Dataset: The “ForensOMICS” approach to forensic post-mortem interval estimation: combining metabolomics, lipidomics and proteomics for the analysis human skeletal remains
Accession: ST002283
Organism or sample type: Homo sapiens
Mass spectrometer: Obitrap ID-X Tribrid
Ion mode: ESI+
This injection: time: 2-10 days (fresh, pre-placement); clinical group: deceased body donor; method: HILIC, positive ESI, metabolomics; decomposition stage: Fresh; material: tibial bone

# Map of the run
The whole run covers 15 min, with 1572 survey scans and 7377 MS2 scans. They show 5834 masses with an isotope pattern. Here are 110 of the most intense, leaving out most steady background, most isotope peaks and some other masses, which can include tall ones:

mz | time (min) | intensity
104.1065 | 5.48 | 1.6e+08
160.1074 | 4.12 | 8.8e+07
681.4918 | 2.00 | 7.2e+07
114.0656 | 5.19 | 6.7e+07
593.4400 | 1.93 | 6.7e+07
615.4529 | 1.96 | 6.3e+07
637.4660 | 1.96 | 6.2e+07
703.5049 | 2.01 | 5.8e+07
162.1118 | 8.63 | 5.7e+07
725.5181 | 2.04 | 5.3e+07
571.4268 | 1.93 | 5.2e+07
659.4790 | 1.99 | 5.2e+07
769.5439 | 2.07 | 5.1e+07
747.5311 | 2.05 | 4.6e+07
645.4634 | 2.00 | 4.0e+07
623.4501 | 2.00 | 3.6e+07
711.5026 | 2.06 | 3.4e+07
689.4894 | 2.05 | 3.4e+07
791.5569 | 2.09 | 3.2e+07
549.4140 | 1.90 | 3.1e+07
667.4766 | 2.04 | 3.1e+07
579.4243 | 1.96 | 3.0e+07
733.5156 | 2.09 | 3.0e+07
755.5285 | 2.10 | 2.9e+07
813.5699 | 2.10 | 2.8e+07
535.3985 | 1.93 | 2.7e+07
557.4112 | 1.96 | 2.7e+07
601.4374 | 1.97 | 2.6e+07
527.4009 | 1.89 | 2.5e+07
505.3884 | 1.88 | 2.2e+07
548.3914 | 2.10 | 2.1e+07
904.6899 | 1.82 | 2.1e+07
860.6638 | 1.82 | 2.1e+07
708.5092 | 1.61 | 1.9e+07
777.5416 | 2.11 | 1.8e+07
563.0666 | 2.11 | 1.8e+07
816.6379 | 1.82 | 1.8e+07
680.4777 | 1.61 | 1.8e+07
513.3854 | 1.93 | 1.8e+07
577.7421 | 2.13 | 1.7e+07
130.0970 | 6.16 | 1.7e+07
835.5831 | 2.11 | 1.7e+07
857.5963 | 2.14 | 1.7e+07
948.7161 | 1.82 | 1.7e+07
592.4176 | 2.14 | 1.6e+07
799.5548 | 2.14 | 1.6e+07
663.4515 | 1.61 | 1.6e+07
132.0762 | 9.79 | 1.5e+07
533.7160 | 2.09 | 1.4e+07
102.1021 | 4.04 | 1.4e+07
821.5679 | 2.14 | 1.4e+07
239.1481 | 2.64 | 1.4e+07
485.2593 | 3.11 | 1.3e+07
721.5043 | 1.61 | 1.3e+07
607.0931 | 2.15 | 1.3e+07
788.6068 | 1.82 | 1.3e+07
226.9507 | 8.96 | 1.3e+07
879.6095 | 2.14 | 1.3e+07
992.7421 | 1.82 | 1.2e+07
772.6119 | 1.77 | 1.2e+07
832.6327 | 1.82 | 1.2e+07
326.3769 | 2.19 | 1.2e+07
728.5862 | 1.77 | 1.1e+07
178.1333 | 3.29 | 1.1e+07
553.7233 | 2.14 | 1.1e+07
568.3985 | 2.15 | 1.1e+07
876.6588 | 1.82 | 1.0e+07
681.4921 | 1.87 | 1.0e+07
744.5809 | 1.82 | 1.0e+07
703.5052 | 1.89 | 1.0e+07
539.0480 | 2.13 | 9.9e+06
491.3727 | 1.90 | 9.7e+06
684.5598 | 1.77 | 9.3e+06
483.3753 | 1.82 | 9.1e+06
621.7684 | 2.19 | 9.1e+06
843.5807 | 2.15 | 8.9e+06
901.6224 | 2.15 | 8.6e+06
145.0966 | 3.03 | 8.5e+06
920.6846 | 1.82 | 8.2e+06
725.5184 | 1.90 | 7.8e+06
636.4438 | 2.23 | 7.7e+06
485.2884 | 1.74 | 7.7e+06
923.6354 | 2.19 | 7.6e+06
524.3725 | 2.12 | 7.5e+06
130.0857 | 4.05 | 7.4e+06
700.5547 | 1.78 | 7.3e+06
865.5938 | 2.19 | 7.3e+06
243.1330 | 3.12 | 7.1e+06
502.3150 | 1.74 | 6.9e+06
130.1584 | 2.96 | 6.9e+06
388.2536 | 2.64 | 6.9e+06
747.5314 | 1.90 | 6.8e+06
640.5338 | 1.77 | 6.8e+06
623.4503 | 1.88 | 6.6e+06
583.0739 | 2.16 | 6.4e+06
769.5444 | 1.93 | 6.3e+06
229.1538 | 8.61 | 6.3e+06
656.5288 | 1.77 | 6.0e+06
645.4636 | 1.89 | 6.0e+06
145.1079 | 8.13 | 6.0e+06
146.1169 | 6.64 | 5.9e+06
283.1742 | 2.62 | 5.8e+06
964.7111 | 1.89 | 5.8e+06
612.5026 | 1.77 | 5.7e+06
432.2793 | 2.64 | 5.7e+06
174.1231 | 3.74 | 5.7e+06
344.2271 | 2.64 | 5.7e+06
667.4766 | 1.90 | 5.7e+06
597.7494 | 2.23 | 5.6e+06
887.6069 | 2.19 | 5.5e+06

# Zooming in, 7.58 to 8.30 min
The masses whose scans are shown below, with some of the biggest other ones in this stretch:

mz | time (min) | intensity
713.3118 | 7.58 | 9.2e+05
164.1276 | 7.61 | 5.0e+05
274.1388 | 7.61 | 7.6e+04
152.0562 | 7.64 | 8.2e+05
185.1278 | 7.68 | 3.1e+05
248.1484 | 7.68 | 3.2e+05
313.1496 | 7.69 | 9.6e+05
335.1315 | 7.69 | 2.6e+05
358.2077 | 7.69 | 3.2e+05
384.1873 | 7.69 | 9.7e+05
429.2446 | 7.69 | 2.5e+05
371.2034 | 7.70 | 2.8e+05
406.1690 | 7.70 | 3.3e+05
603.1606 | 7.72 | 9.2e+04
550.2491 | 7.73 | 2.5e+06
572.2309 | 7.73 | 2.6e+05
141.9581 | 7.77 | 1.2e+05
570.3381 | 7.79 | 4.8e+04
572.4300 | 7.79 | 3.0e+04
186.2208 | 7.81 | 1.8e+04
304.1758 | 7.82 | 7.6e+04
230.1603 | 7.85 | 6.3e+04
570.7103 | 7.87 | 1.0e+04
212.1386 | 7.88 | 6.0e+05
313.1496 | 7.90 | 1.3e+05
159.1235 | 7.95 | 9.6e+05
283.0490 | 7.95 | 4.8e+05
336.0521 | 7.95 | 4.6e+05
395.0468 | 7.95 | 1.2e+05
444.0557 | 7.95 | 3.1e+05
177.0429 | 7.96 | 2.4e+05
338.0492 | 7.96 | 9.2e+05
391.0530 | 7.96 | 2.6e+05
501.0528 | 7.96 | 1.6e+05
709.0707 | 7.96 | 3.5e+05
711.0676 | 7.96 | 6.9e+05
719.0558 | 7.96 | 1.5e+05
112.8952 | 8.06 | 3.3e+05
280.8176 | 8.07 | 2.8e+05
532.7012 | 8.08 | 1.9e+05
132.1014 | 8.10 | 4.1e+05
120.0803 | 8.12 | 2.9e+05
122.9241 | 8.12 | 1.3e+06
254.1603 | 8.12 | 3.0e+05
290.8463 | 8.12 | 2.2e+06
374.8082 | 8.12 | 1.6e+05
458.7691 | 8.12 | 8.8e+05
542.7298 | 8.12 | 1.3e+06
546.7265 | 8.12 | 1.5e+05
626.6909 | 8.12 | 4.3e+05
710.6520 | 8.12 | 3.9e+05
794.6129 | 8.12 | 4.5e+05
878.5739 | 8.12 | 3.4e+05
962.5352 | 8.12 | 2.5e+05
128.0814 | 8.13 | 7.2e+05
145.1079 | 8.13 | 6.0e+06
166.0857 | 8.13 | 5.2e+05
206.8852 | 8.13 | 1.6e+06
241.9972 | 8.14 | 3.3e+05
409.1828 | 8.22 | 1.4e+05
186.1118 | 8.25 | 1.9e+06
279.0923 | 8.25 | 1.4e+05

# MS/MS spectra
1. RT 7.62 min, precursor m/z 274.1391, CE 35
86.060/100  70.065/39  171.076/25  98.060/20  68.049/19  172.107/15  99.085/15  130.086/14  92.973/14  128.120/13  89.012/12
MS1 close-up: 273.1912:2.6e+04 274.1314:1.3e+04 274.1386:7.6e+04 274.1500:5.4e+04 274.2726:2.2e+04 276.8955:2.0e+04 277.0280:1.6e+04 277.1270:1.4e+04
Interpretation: Likely formula C11H19N3O5 ([M+H]+, ion C11H20N3O5+). Class: Carboxylic acids and derivatives. The spectrum may be mixed.
Peaks: 172.107 C7H14N3O2+; 171.076 C7H11N2O3+; 130.086 C6H12NO2+; 98.060 C5H8NO+; 86.060 C4H8NO+; 70.065 C4H8N+; 68.049 C4H6N+

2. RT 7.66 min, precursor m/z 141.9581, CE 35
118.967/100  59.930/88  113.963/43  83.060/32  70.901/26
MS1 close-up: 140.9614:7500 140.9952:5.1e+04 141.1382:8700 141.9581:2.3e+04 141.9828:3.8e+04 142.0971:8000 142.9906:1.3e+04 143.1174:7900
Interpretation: Likely inorganic or metal-containing ion. The spectrum may be mixed.

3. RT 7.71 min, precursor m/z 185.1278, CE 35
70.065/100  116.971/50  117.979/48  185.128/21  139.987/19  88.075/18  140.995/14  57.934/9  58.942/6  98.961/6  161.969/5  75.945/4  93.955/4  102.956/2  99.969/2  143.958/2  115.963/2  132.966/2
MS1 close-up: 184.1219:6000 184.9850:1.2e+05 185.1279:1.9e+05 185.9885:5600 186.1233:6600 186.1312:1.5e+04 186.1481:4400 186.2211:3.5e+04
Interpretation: Likely formula C9H16N2O2 ([M+H]+, ion C9H17N2O2+).

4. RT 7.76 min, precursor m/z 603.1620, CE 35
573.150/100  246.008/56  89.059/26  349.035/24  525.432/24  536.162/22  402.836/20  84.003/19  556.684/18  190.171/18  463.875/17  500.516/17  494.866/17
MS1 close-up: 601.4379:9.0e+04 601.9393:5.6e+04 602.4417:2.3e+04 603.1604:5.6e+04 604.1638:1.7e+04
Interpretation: Losses from the precursor: CH2O to 573.150.

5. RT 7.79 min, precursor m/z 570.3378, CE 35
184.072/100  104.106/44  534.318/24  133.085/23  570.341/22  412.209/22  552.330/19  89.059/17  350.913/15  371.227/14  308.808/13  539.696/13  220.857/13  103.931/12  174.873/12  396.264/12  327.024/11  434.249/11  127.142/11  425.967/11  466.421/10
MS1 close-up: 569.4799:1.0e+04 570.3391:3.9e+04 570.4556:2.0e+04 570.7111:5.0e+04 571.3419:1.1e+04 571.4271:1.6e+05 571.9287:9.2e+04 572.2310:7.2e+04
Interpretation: Candidate ion formulas, none certain: C31H49NNaO7+, score 0.50. Top candidate: [M+Na]+ of C31H49NO7. Assuming C31H49NNaO7+: assigned product ions: 434.249 C22H37NNaO6+, 104.106 C5H14NO+. The spectrum may be mixed.

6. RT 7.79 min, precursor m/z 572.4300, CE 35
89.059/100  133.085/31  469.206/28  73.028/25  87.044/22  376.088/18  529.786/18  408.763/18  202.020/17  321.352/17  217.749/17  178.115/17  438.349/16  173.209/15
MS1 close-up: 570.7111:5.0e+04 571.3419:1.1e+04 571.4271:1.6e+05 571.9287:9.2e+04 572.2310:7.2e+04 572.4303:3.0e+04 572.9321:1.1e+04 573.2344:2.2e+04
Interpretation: Not annotated. The spectrum may be mixed.

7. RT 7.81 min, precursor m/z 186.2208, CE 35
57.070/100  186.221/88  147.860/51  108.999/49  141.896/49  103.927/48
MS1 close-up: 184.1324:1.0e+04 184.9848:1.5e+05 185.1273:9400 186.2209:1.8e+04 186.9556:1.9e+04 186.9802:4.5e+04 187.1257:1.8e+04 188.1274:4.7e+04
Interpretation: The ion is C12H28N+. Some main peaks are unassigned, so the spectrum may be mixed.

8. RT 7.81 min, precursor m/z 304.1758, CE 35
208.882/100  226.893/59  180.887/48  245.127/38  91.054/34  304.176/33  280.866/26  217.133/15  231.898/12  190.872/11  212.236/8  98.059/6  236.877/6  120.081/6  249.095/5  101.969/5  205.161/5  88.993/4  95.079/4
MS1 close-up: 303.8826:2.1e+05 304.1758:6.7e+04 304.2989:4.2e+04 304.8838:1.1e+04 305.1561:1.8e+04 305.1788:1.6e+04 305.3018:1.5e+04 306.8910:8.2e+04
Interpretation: Not annotated. The spectrum may be mixed.

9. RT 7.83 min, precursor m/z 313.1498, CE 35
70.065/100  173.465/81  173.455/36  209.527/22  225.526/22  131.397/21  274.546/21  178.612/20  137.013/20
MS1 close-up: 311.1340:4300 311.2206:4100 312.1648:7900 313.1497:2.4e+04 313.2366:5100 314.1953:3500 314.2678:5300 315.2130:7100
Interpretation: Ion formula probably C13H21N4O5+. This scan alone may not settle the call. Some main peaks are unassigned, so the spectrum may be mixed.

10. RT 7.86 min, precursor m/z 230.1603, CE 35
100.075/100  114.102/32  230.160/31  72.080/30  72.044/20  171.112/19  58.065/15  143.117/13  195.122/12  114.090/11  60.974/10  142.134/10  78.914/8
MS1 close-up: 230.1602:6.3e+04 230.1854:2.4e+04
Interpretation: Likely formula C9H19N5O2 ([M+H]+, ion C9H20N5O2+).
Peaks: 230.160 C9H20N5O2+ precursor; 195.122 C9H15N4O+ loss of H2O + NH3; 171.112 C8H15N2O2+ loss of CH5N3; 143.117 C7H15N2O+ loss of C2H5N3O; 142.134 C7H16N3+ loss of C2H4N2O2; 114.102 C5H12N3+; 114.090 C6H12NO+; 100.075 C5H10NO+; 72.080 C4H10N+; 72.044 C3H6NO+; 58.065 C3H8N+
Ranked candidates for C9H19N5O2 [M+H]+: CC(=O)NCC(=O)NCCCCNC(=N)N (in silico), p=0.09; CC(NC=O)C(=O)NCCCCNC(=N)N (in silico), p=0.04; CCNC(=O)C(=O)NCCCCNC(=N)N (in silico), p=0.03; not listed, p=0.84

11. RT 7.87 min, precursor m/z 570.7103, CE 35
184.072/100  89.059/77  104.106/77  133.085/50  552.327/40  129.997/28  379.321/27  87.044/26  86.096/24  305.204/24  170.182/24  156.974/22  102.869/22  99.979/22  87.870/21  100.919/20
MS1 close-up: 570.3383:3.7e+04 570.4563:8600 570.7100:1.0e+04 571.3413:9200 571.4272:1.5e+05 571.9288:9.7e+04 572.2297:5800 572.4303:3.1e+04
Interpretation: Not annotated. The spectrum may be mixed.

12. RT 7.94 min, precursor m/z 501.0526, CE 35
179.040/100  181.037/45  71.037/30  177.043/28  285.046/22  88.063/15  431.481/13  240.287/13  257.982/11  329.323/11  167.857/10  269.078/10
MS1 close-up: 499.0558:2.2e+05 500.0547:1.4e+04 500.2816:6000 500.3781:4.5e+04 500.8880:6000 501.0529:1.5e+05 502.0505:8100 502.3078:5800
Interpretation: Not annotated.

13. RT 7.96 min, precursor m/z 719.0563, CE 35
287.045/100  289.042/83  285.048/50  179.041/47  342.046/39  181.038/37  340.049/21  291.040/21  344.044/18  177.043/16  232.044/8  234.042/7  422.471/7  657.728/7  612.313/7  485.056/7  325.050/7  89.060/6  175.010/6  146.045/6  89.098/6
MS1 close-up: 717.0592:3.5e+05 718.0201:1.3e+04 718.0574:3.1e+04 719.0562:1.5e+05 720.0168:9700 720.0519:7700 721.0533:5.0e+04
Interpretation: Not annotated.

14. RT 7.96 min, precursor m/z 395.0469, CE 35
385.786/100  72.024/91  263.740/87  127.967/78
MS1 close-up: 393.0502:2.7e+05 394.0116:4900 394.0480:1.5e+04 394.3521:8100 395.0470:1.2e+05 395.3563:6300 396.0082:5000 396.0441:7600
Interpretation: Likely inorganic or metal-containing ion.

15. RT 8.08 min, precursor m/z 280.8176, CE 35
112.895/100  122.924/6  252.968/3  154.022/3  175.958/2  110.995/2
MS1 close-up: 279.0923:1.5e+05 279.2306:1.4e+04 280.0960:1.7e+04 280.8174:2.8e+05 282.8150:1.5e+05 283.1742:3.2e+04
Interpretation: Likely inorganic or metal-containing ion.

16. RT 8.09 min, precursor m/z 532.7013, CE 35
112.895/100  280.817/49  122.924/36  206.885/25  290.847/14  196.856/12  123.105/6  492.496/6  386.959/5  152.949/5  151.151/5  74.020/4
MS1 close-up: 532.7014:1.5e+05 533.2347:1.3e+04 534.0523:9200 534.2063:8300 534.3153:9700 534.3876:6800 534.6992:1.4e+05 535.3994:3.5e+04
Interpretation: Likely inorganic or metal-containing ion.

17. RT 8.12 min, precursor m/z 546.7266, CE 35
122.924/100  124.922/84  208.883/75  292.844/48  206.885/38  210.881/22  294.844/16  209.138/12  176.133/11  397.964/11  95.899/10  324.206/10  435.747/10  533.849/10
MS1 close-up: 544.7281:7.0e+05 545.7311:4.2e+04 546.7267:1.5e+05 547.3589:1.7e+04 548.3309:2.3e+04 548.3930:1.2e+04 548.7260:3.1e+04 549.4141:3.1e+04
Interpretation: Likely inorganic or metal-containing ion.

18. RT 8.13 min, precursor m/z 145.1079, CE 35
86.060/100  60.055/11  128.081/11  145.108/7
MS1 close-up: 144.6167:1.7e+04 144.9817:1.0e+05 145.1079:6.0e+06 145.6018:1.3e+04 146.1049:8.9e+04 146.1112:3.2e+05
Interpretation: Likely 4-guanidinobutanamide, NC(=O)CCCN=C(N)N (C5H12N4O, [M+H]+).
Peaks: 145.108 C5H13N4O+ precursor; 128.081 C5H10N3O+ loss of NH3; 86.060 C4H8NO+ (*CCCC(N)=O)
Ranked candidates for C5H12N4O [M+H]+: 4-guanidinobutanamide, NC(=O)CCCN=C(N)N, p=0.82; not listed, p=0.18

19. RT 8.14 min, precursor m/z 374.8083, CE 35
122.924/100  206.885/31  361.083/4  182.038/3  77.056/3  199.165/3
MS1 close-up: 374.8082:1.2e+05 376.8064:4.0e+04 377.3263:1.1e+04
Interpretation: Likely inorganic or metal-containing ion.

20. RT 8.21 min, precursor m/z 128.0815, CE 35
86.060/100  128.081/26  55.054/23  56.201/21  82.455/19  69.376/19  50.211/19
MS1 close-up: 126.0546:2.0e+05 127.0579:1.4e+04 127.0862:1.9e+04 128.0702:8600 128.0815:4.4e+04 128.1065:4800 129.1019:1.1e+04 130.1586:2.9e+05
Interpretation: Appears at about the same time as scan 18, and together they fit one molecule, C5H12N4O, as [M+H]+ there and [M+H-NH3]+ here. That would make the ion C5H10N3O+.
Peaks: 128.081 C5H10N3O+ precursor; 86.060 C4H8NO+ loss of CH2N2; 55.054 C4H7+ loss of CH3N3O

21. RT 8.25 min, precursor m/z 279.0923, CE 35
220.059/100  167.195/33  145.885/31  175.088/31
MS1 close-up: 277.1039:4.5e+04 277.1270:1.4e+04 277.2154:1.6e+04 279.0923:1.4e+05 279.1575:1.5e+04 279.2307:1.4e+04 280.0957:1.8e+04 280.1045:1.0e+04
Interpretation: Ion formula probably C8H15N4O7+.

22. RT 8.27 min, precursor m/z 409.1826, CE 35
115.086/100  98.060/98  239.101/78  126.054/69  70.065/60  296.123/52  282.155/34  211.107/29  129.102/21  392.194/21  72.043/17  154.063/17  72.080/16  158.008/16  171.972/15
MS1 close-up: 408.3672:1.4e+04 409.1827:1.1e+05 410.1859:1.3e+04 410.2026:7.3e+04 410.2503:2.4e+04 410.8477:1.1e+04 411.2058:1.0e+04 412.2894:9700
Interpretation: Unassigned.

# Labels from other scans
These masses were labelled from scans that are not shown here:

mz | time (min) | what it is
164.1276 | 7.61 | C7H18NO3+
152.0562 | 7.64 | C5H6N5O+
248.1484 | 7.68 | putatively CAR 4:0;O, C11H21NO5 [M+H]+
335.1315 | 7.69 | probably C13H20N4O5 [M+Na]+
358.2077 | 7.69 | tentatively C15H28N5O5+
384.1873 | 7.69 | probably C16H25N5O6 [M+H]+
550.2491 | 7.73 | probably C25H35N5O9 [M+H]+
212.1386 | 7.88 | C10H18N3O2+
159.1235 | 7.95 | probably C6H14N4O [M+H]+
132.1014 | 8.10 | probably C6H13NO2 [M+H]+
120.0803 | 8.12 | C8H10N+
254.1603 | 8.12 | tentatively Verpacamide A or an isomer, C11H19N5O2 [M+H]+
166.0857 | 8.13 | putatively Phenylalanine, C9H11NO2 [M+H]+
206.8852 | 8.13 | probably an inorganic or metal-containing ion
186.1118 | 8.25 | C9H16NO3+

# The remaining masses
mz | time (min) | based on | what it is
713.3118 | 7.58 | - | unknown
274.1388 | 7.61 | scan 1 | probably C11H19N3O5 [M+H]+ (the spectrum may be mixed)
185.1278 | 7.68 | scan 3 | probably C9H16N2O2 [M+H]+
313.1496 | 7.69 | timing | probably [M+H]+ of the molecule that gives 335.1315 (C13H20N4O5)
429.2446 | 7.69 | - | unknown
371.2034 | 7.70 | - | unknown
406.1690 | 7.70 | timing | probably [M+Na]+ of the molecule that gives 384.1873 (C16H25N5O6)
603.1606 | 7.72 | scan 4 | unknown
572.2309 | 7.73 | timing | probably [M+Na]+ of the molecule that gives 550.2491 (C25H35N5O9)
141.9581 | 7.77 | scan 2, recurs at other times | probably an inorganic or metal-containing ion (perhaps background, or a peak's tail)
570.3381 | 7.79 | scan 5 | unknown
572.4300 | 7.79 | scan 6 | unknown
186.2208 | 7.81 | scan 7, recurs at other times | probably C12H28N+ (the spectrum may be mixed) (perhaps background, or a peak's tail)
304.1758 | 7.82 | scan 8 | unknown
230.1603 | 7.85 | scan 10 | probably C9H19N5O2 [M+H]+
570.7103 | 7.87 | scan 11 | unknown
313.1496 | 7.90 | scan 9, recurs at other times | tentatively C13H21N4O5+ (the spectrum may be mixed) (perhaps background, or a peak's tail)
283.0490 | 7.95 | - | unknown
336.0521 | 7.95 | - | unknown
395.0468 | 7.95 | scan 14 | probably an inorganic or metal-containing ion
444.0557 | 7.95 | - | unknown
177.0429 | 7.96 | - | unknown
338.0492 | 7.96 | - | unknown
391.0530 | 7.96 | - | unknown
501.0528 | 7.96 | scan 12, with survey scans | probably an isotope peak of 499.0558
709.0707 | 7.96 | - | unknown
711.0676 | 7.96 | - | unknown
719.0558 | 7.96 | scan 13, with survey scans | probably an isotope peak of 717.0588
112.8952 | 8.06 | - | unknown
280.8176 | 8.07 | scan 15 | probably an inorganic or metal-containing ion
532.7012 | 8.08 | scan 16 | probably an inorganic or metal-containing ion
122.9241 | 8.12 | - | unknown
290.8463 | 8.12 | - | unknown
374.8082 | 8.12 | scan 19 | probably an inorganic or metal-containing ion
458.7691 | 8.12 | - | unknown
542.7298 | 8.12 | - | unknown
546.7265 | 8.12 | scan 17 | probably an inorganic or metal-containing ion
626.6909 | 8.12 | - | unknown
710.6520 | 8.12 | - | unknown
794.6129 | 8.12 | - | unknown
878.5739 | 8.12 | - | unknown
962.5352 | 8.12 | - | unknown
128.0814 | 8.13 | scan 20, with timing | probably [M+H-NH3]+ of the molecule that gives 145.1079 (likely 4-guanidinobutanamide)
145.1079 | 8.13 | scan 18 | likely 4-guanidinobutanamide, C5H12N4O [M+H]+
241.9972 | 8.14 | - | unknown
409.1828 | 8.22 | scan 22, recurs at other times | unknown (perhaps background, or a peak's tail)
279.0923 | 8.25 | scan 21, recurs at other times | tentatively C8H15N4O7+ (perhaps background, or a peak's tail)

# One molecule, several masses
- At 7.69 min, 2 masses probably come from one molecule, C16H25N5O6: 384.1873 [M+H]+ and 406.1690 [M+Na]+.
- At 7.69 min, 2 masses probably come from one molecule, C13H20N4O5: 335.1315 [M+Na]+ and 313.1496 [M+H]+.
- At 7.73 min, 2 masses probably come from one molecule, C25H35N5O9: 550.2491 [M+H]+ and 572.2309 [M+Na]+.
- At 8.13 min, 2 masses probably come from one molecule, likely 4-guanidinobutanamide (C5H12N4O): 145.1079 [M+H]+ and 128.0814 [M+H-NH3]+.